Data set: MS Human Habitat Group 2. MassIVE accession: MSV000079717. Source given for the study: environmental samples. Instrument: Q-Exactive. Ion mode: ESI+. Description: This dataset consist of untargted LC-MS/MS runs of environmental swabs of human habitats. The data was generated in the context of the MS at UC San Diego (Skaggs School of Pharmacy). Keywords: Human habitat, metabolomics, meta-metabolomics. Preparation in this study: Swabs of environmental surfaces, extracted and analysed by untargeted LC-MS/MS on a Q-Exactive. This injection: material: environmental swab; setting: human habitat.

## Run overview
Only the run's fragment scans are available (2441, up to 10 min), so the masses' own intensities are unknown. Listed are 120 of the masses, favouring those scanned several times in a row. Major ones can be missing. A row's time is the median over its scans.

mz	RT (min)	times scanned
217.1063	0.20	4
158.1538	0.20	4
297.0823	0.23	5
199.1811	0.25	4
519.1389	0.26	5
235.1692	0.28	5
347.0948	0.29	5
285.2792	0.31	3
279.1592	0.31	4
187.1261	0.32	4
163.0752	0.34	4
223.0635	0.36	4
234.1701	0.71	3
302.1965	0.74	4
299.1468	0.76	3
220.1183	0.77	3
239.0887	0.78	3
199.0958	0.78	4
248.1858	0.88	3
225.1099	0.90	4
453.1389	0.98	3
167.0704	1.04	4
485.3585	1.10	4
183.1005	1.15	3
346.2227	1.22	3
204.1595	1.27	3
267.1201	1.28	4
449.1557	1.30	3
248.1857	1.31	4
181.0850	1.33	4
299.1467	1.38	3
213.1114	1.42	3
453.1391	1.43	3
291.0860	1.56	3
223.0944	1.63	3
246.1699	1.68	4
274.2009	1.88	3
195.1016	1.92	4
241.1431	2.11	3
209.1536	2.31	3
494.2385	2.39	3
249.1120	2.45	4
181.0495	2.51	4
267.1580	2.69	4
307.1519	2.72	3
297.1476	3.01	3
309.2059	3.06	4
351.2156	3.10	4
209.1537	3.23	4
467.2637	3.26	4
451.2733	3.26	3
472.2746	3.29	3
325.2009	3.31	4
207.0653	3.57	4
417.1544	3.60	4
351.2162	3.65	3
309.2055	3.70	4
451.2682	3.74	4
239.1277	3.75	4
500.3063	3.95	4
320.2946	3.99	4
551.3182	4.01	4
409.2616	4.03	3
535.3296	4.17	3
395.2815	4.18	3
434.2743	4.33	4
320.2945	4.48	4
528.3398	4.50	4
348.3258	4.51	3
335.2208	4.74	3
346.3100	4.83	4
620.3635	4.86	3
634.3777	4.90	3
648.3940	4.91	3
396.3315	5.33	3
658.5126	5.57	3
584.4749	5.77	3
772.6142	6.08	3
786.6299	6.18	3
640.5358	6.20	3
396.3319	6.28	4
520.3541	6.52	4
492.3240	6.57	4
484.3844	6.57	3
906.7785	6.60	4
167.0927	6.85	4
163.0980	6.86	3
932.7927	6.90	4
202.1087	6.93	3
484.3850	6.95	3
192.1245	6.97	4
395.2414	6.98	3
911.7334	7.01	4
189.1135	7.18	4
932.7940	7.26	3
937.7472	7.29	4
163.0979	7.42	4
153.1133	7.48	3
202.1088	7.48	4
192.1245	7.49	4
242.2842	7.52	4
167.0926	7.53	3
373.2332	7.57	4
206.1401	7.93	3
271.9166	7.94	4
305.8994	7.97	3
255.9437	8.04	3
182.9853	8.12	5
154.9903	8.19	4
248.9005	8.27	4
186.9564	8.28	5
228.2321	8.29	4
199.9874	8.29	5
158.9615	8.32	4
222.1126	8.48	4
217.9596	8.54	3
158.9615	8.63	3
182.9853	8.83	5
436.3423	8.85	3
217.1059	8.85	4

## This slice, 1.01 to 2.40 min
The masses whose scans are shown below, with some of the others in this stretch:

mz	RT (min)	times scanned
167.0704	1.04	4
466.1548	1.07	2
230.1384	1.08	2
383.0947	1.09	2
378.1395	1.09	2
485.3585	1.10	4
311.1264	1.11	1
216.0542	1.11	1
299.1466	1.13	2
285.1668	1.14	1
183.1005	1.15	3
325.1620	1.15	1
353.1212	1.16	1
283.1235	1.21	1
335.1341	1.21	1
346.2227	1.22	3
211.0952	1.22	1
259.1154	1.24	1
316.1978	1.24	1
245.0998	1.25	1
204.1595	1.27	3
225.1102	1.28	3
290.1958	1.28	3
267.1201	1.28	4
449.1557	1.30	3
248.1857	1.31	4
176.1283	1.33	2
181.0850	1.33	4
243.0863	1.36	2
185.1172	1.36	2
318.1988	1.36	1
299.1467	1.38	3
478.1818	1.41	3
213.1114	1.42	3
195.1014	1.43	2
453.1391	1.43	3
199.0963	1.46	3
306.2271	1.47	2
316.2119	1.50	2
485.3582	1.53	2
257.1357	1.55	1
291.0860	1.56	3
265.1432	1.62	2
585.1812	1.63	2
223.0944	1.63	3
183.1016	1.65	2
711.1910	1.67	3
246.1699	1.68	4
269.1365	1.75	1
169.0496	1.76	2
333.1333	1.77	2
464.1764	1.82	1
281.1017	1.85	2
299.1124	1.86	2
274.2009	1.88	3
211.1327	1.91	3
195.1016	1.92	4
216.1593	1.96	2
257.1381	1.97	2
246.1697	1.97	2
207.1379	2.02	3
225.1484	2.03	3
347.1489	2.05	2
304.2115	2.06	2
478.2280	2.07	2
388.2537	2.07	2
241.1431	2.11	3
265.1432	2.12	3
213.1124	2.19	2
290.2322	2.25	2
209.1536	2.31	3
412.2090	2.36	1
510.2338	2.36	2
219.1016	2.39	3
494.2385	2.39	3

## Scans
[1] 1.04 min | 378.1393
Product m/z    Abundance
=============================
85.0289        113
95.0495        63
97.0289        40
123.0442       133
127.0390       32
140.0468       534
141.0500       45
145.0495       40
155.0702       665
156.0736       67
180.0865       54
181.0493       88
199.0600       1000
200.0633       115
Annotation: [M+NH4]+ of C15H20O10: Glucosyringic acid, COc1cc(C(=O)O)cc(OC)c1OC1OC(CO)C(O)C(O)C1O, or an isomer much like it. Likely class: Tannins.
Peaks:
  199.0600: C9H11O5+
  181.0493: C9H9O4+
  180.0865: C6H14NO5+
  155.0702: C8H11O3+
  145.0495: C6H9O4+
  140.0468: C7H8O3+•
  123.0442: C7H7O2+
  97.0289: C5H5O2+
  95.0495: C6H7O+
  85.0289: C4H5O2+
Candidates for C15H20O10 [M+NH4]+, with the chance of each:
  40% Glucosyringic acid, COc1cc(C(=O)O)cc(OC)c1OC1OC(CO)C(O)C(O)C1O
  12% Benzoic acid + 1O, 2MeO, O-Hex, COc1cc(C(=O)OC2OC(CO)C(O)C(O)C2O)cc(OC)c1O
  48% other

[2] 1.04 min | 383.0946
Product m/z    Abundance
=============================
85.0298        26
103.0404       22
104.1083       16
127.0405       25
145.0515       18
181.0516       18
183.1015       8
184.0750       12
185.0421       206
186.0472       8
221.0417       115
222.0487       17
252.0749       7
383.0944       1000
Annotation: Comes out with scan 1, and together they fit one molecule, C15H20O10, as [M+NH4]+ there and [M+Na]+ here. Without that clue: Likely Benzoic acid + 1O, 2MeO, O-Hex, COc1cc(C(=O)OC2OC(CO)C(O)C(O)C2O)cc(OC)c1O or a close isomer (C15H20O10, [M+Na]+). Likely class: Tannins.
Peaks:
  383.0944: precursor
  221.0417: C9H10NaO5+
  185.0421: C6H10NaO5+
Candidates for C15H20O10 [M+Na]+, with the chance of each:
  13% Benzoic acid + 1O, 2MeO, O-Hex, COc1cc(C(=O)OC2OC(CO)C(O)C(O)C2O)cc(OC)c1O
  4% Glucosyringic acid, COc1cc(C(=O)O)cc(OC)c1OC1OC(CO)C(O)C(O)C1O
  83% other

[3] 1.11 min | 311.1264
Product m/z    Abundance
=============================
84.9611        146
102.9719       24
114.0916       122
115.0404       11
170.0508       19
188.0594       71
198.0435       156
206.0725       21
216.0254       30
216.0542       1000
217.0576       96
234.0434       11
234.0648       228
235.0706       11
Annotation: Small ions: 114.0916 C6H12NO+. Ranked ion formulas (unconfirmed): C14H20ClN4O2+, score 0.09.

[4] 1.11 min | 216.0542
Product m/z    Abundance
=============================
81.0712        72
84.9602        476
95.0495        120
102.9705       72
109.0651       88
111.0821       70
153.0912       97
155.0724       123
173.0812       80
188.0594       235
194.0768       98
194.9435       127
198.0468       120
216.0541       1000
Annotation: Mass differences fit CO to 188.0594. Small ions: 109.0651 C7H9O+, 95.0495 C6H7O+.

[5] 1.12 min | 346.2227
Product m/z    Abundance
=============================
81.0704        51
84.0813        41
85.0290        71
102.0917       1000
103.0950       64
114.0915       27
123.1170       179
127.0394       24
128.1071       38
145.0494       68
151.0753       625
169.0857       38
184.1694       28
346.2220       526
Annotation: Likely formula C17H31NO6 ([M+H]+, ion C17H32NO6+). A better scan would help confirm this.
Peaks:
  346.2220: precursor
  151.0753: C9H11O2+
  145.0494: C6H9O4+
  123.1170: C9H15+
  102.0917: C5H12NO+
  85.0290: C4H5O2+
  84.0813: C5H10N+
  81.0704: C6H9+
Candidates for C17H31NO6 [M+H]+, with the chance of each:
  13% CC1(C)CC(OC(=O)CCC(=O)OCCO)CC(C)(C)N1CCO (in silico)
  4% CC1(C)CC(OCCOC(=O)CCC(=O)O)CC(C)(C)N1CCO (in silico)
  83% other

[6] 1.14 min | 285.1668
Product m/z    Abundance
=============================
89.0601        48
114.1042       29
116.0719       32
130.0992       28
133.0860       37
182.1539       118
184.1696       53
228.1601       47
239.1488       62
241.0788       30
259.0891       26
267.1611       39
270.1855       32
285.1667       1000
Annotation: Small ions: 133.0860 C6H13O3+, 89.0601 C4H9O2+. Commonly read as 133.0860 (polyethylene glycol unit), 89.0601 (polyethylene glycol unit), though other structures fit.

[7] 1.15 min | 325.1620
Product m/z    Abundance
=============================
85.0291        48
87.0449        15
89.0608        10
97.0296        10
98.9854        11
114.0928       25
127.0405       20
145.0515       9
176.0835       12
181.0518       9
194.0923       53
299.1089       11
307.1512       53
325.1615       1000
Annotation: Ion formula probably C15H26NaO6+. The call may need more than this one scan.
Peaks:
  325.1615: precursor
  307.1512: C15H24NaO5+ loss of H2O
  176.0835: C11H12O2+•
  89.0608: C4H9O2+
  87.0449: C4H7O2+
  85.0291: C4H5O2+

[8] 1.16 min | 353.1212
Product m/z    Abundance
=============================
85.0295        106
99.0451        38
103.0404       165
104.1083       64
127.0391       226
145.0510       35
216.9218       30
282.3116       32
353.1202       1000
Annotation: Likely COc1cc(CCO)ccc1OC1OC(CO)C(O)C(O)C1O or a close isomer (C15H22O8, [M+Na]+). Likely class: Organooxygen compounds. This ion alone may not settle the call.
Peaks:
  353.1202: precursor
  127.0391: C6H7O3+
  99.0451: C5H7O2+
  85.0295: C4H5O2+

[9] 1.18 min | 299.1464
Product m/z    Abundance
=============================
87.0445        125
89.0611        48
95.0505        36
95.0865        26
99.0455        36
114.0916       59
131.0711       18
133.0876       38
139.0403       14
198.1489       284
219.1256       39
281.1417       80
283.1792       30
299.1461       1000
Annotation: Small ions: 131.0711 C6H11O3+, 114.0916 C6H12NO+, 87.0445 C4H7O2+.

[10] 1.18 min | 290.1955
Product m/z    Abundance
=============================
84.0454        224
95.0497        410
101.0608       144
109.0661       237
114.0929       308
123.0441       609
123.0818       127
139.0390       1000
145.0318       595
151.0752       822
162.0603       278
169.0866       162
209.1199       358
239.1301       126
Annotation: Ion formula probably C14H28NO5+. This ion alone may not settle the call.
Peaks:
  151.0752: C9H11O2+
  139.0390: C7H7O3+
  123.0441: C7H7O2+
  101.0608: C5H9O2+
  95.0497: C6H7O+
  84.0454: C4H6NO+

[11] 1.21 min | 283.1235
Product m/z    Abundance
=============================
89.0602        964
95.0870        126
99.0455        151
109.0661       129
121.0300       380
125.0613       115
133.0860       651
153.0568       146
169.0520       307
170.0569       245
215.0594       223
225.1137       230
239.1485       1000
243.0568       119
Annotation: Not annotated.

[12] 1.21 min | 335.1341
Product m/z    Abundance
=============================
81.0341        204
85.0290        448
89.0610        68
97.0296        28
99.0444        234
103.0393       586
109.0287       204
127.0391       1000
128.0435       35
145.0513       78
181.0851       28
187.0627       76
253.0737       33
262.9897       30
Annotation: Likely formula C14H22O9 ([M+H]+, ion C14H23O9+).
Peaks:
  127.0391: C6H7O3+
  109.0287: C6H5O2+
  103.0393: C4H7O3+
  99.0444: C5H7O2+
  85.0290: C4H5O2+
  81.0341: C5H5O+

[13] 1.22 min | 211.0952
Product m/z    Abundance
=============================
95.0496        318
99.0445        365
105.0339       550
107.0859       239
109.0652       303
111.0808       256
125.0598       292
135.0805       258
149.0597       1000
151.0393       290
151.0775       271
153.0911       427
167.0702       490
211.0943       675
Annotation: Small ions: 135.0805 C9H11O+, 125.0598 C7H9O2+, 111.0808 C7H11O+, 109.0652 C7H9O+, 107.0859 C8H11+, 99.0445 C5H7O2+, 95.0496 C6H7O+.

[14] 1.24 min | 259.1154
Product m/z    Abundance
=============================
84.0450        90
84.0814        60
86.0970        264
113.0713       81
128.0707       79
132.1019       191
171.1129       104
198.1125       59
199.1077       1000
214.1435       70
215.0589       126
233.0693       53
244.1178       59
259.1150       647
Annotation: Small ions: 128.0707 C6H10NO2+, 113.0713 C5H9N2O+, 86.0970 C5H12N+, 84.0814 C5H10N+, 84.0450 C4H6NO+. Commonly read as 86.0970 (leucine or isoleucine immonium), though other structures fit.

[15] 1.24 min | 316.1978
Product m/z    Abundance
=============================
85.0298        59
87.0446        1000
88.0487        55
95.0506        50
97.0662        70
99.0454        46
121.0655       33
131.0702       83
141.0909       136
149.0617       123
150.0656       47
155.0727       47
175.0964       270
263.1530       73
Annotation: Small ions: 87.0446 C4H7O2+.

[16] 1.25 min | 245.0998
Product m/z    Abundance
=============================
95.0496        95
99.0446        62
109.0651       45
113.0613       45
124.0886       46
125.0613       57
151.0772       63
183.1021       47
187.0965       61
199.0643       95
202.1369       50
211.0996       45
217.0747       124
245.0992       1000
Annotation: Ion formula probably C9H18NaO6+. This ion alone may not settle the call.

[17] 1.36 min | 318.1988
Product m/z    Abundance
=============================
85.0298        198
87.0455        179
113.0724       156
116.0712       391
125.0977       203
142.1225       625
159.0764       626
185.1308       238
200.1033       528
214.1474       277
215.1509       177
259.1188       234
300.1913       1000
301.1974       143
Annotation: Small ions: 116.0712 C5H10NO2+.

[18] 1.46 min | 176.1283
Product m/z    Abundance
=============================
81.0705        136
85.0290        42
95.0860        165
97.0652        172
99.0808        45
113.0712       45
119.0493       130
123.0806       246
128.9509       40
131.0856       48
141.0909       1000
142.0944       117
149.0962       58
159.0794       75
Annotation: Likely formula C8H14O3 ([M+NH4]+, ion C8H18NO3+).
Peaks:
  141.0909: C8H13O2+ loss of H2O + NH3
  99.0808: C6H11O+ loss of C2H7NO2
  97.0652: C6H9O+
  95.0860: C7H11+
  85.0290: C4H5O2+
  81.0705: C6H9+

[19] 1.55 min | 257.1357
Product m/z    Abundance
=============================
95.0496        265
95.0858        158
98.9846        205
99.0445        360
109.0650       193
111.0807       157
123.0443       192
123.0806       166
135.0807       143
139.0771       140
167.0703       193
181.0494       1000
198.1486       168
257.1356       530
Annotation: Small ions: 95.0858 C7H11+.

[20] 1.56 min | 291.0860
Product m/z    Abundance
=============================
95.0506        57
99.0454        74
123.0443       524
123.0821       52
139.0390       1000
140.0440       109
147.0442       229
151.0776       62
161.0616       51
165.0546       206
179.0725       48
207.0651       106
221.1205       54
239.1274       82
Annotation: Likely epicatechin, Oc1cc(O)c2c(c1)OC(c1ccc(O)c(O)c1)C(O)C2 (C15H14O6, [M+H]+). A better scan would help confirm this.
Peaks:
  207.0651: C11H11O4+ loss of C4H4O2
  165.0546: C9H9O3+
  147.0442: C9H7O2+
  139.0390: C7H7O3+
  123.0443: C7H7O2+
Candidates for C15H14O6 [M+H]+, with the chance of each:
  71% epicatechin, Oc1cc(O)c2c(c1)OC(c1ccc(O)c(O)c1)C(O)C2
  3% Oc1cc(O)c(CC2OC2c2ccc(O)c(O)c2)c(O)c1
  26% other

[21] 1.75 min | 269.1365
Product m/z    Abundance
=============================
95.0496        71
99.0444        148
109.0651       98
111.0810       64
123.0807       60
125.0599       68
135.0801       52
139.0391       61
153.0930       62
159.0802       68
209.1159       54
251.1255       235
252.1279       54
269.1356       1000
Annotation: Ion formula probably C12H22NaO5+. This ion alone may not settle the call.
Peaks:
  269.1356: precursor
  251.1255: C12H20NaO4+ loss of H2O
  209.1159: C10H18NaO3+ loss of C2H4O2
  159.0802: C11H11O+
  139.0391: C7H7O3+
  135.0801: C9H11O+
  125.0599: C7H9O2+
  111.0810: C7H11O+
  109.0651: C7H9O+
  99.0444: C5H7O2+
  95.0496: C6H7O+

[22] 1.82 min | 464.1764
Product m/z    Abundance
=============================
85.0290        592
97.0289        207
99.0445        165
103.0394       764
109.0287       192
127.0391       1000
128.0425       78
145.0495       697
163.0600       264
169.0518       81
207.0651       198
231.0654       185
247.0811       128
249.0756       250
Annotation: Tentatively COc1cc(OC2OC(COC(=O)CC(C)(O)CC(=O)O)C(O)C(O)C2O)ccc1O or a related isomer (C19H26O12, [M+NH4]+).
Peaks:
  249.0756: C13H13O5+
  247.0811: C10H15O7+
  231.0654: C13H11O4+
  207.0651: C11H11O4+
  163.0600: C6H11O5+
  145.0495: C6H9O4+
  127.0391: C6H7O3+
  109.0287: C6H5O2+
  103.0394: C4H7O3+
  99.0445: C5H7O2+
  97.0289: C5H5O2+
  85.0290: C4H5O2+
Candidates for C19H26O12 [M+NH4]+, with the chance of each:
  28% COc1cc(OC2OC(COC(=O)CC(C)(O)CC(=O)O)C(O)C(O)C2O)ccc1O
  72% other

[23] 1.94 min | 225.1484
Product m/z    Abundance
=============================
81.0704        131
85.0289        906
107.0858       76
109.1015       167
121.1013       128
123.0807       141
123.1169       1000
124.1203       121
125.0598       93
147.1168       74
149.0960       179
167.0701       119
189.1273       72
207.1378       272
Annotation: Composition C13H21O3+; not identified further.
Peaks:
  207.1378: C13H19O2+ loss of H2O
  189.1273: C13H17O+ loss of 2 H2O
  167.0701: C9H11O3+ loss of C4H10
  149.0960: C10H13O+ loss of C3H8O2
  147.1168: C11H15+ loss of C2H6O3
  125.0598: C7H9O2+
  123.1169: C9H15+
  121.1013: C9H13+
  109.1015: C8H13+
  107.0858: C8H11+
  85.0289: C4H5O2+
  81.0704: C6H9+

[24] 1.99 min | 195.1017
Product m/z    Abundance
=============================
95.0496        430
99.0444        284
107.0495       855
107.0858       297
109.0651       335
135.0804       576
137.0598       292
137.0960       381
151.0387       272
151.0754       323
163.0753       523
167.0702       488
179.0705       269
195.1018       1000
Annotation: Composition C11H15O3+; not identified further.
Peaks:
  195.1018: precursor
  179.0705: C10H11O3+ loss of CH4
  167.0702: C9H11O3+ loss of C2H4
  163.0753: C10H11O2+ loss of CH4O
  151.0754: C9H11O2+ loss of C2H4O
  151.0387: C8H7O3+ loss of C3H8
  137.0960: C9H13O+ loss of C2H2O2
  137.0598: C8H9O2+ loss of C3H6O
  135.0804: C9H11O+ loss of C2H4O2
  109.0651: C7H9O+ loss of C4H6O2
  107.0858: C8H11+ loss of C3H4O3
  107.0495: C7H7O+ loss of C4H8O2
  99.0444: C5H7O2+ loss of C6H8O
  95.0496: C6H7O+

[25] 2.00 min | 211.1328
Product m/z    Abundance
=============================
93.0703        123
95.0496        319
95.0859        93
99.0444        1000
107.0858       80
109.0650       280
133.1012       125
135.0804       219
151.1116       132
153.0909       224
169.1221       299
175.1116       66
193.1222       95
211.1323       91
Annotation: Composition C12H19O3+; not identified further.
Peaks:
  211.1323: precursor
  193.1222: C12H17O2+ loss of H2O
  175.1116: C12H15O+ loss of 2 H2O
  169.1221: C10H17O2+ loss of C2H2O
  153.0909: C9H13O2+ loss of C3H6O
  151.1116: C10H15O+ loss of C2H4O2
  135.0804: C9H11O+ loss of C3H8O2
  133.1012: C10H13+ loss of C2H6O3
  109.0650: C7H9O+
  107.0858: C8H11+
  99.0444: C5H7O2+
  95.0859: C7H11+
  95.0496: C6H7O+
  93.0703: C7H9+

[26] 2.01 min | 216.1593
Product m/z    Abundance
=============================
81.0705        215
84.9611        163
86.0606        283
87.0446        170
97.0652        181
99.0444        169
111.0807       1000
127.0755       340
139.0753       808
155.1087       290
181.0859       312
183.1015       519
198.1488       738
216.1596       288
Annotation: Composition C11H22NO3+; not identified further.
Peaks:
  216.1596: precursor
  198.1488: C11H20NO2+ loss of H2O
  139.0753: C8H11O2+
  127.0755: C7H11O2+ loss of C4H11NO
  111.0807: C7H11O+
  99.0444: C5H7O2+
  97.0652: C6H9O+
  87.0446: C4H7O2+
  86.0606: C4H8NO+
  81.0705: C6H9+

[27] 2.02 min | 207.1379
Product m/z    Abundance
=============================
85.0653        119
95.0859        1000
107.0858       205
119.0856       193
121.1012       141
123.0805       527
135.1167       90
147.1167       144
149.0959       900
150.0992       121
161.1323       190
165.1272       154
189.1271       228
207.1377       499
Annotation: Composition C13H19O2+; not identified further.
Peaks:
  207.1377: precursor
  189.1271: C13H17O+ loss of H2O
  165.1272: C11H17O+ loss of C2H2O
  161.1323: C12H17+ loss of CH2O2
  149.0959: C10H13O+ loss of C3H6O
  147.1167: C11H15+ loss of C2H4O2
  135.1167: C10H15+ loss of C3H4O2
  121.1012: C9H13+ loss of C4H6O2
  119.0856: C9H11+ loss of C4H8O2
  107.0858: C8H11+
  95.0859: C7H11+
  85.0653: C5H9O+

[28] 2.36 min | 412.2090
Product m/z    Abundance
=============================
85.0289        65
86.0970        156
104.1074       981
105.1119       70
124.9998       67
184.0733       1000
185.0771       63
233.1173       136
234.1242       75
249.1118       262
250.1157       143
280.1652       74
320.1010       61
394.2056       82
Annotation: Likely formula C17H34NO8P ([M+H]+, ion C17H35NO8P+). Likely class: Glycerophospholipids.
Peaks:
  249.1118: C14H17O4+
  233.1173: C14H17O3+
  184.0733: C5H15NO4P+
  124.9998: C2H6O4P+
  104.1074: C5H14NO+
  86.0970: C5H12N+
  85.0289: C4H5O2+

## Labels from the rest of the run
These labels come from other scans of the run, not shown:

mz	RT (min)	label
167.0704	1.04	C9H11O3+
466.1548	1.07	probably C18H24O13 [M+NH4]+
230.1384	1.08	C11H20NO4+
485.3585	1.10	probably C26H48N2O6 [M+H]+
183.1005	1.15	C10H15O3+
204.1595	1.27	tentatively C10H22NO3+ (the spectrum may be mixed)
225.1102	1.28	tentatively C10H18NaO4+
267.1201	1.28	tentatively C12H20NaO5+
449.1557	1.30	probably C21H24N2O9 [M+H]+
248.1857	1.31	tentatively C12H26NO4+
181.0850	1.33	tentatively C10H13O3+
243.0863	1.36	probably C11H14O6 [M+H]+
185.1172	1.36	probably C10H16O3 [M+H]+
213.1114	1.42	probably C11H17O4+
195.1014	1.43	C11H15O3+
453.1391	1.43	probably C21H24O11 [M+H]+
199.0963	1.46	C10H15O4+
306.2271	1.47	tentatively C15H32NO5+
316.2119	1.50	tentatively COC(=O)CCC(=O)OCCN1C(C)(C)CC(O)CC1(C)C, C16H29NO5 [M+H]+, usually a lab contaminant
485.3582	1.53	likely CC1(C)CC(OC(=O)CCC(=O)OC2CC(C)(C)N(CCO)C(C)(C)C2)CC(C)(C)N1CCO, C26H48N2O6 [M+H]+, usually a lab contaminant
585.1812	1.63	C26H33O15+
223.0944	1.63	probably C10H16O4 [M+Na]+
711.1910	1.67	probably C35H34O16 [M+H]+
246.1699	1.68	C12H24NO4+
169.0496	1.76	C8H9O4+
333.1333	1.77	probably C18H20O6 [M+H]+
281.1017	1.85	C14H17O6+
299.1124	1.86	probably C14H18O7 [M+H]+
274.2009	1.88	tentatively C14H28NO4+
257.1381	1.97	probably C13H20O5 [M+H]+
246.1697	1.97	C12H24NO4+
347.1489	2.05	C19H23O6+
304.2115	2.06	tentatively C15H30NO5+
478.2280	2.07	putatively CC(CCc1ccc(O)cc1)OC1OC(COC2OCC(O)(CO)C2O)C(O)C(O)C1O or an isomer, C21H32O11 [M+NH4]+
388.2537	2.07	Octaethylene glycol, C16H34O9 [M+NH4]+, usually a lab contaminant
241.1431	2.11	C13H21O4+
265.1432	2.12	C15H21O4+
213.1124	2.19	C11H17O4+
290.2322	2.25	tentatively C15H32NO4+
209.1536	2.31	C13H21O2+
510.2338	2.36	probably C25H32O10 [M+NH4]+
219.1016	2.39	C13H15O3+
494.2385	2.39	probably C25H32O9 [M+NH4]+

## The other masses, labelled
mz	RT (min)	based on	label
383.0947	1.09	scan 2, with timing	likely Benzoic acid + 1O, 2MeO, O-Hex or an isomer, C15H20O10 [M+Na]+, though it may just be [M+Na]+ of the molecule that gives 378.1395 (Glucosyringic acid or an isomer)
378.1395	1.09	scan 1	Glucosyringic acid or an isomer, C15H20O10 [M+NH4]+
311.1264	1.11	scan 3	unknown
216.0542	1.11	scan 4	unknown
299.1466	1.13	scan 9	unknown
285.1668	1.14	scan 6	unknown
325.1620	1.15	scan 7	tentatively C15H26NaO6+
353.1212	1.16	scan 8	likely COc1cc(CCO)ccc1OC1OC(CO)C(O)C(O)C1O or an isomer, C15H22O8 [M+Na]+
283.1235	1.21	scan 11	unknown
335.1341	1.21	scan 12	probably C14H22O9 [M+H]+
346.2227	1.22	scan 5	probably C17H31NO6 [M+H]+
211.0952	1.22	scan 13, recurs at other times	unknown (perhaps background, or a peak's tail)
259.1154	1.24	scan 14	unknown
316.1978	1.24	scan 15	unknown
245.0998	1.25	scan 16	tentatively C9H18NaO6+
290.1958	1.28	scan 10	tentatively C14H28NO5+
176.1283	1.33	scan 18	probably C8H14O3 [M+NH4]+
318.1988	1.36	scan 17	unknown
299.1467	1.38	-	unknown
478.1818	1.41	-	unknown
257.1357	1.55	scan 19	unknown
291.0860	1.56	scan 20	likely epicatechin, C15H14O6 [M+H]+
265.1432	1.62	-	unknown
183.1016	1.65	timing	probably [M+H-H2O]+ of the molecule that gives 223.0944 (C10H16O4)
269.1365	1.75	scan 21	tentatively C12H22NaO5+
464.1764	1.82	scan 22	tentatively COc1cc(OC2OC(COC(=O)CC(C)(O)CC(=O)O)C(O)C(O)C2O)ccc1O or an isomer, C19H26O12 [M+NH4]+
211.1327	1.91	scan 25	C12H19O3+
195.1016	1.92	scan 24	C11H15O3+
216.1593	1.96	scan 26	C11H22NO3+
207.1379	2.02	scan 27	C13H19O2+
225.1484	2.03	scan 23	C13H21O3+
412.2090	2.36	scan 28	probably C17H34NO8P [M+H]+

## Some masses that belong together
- At 1.63 min, 2 masses probably come from one molecule, C10H16O4: 223.0944 [M+Na]+ and 183.1016 [M+H-H2O]+.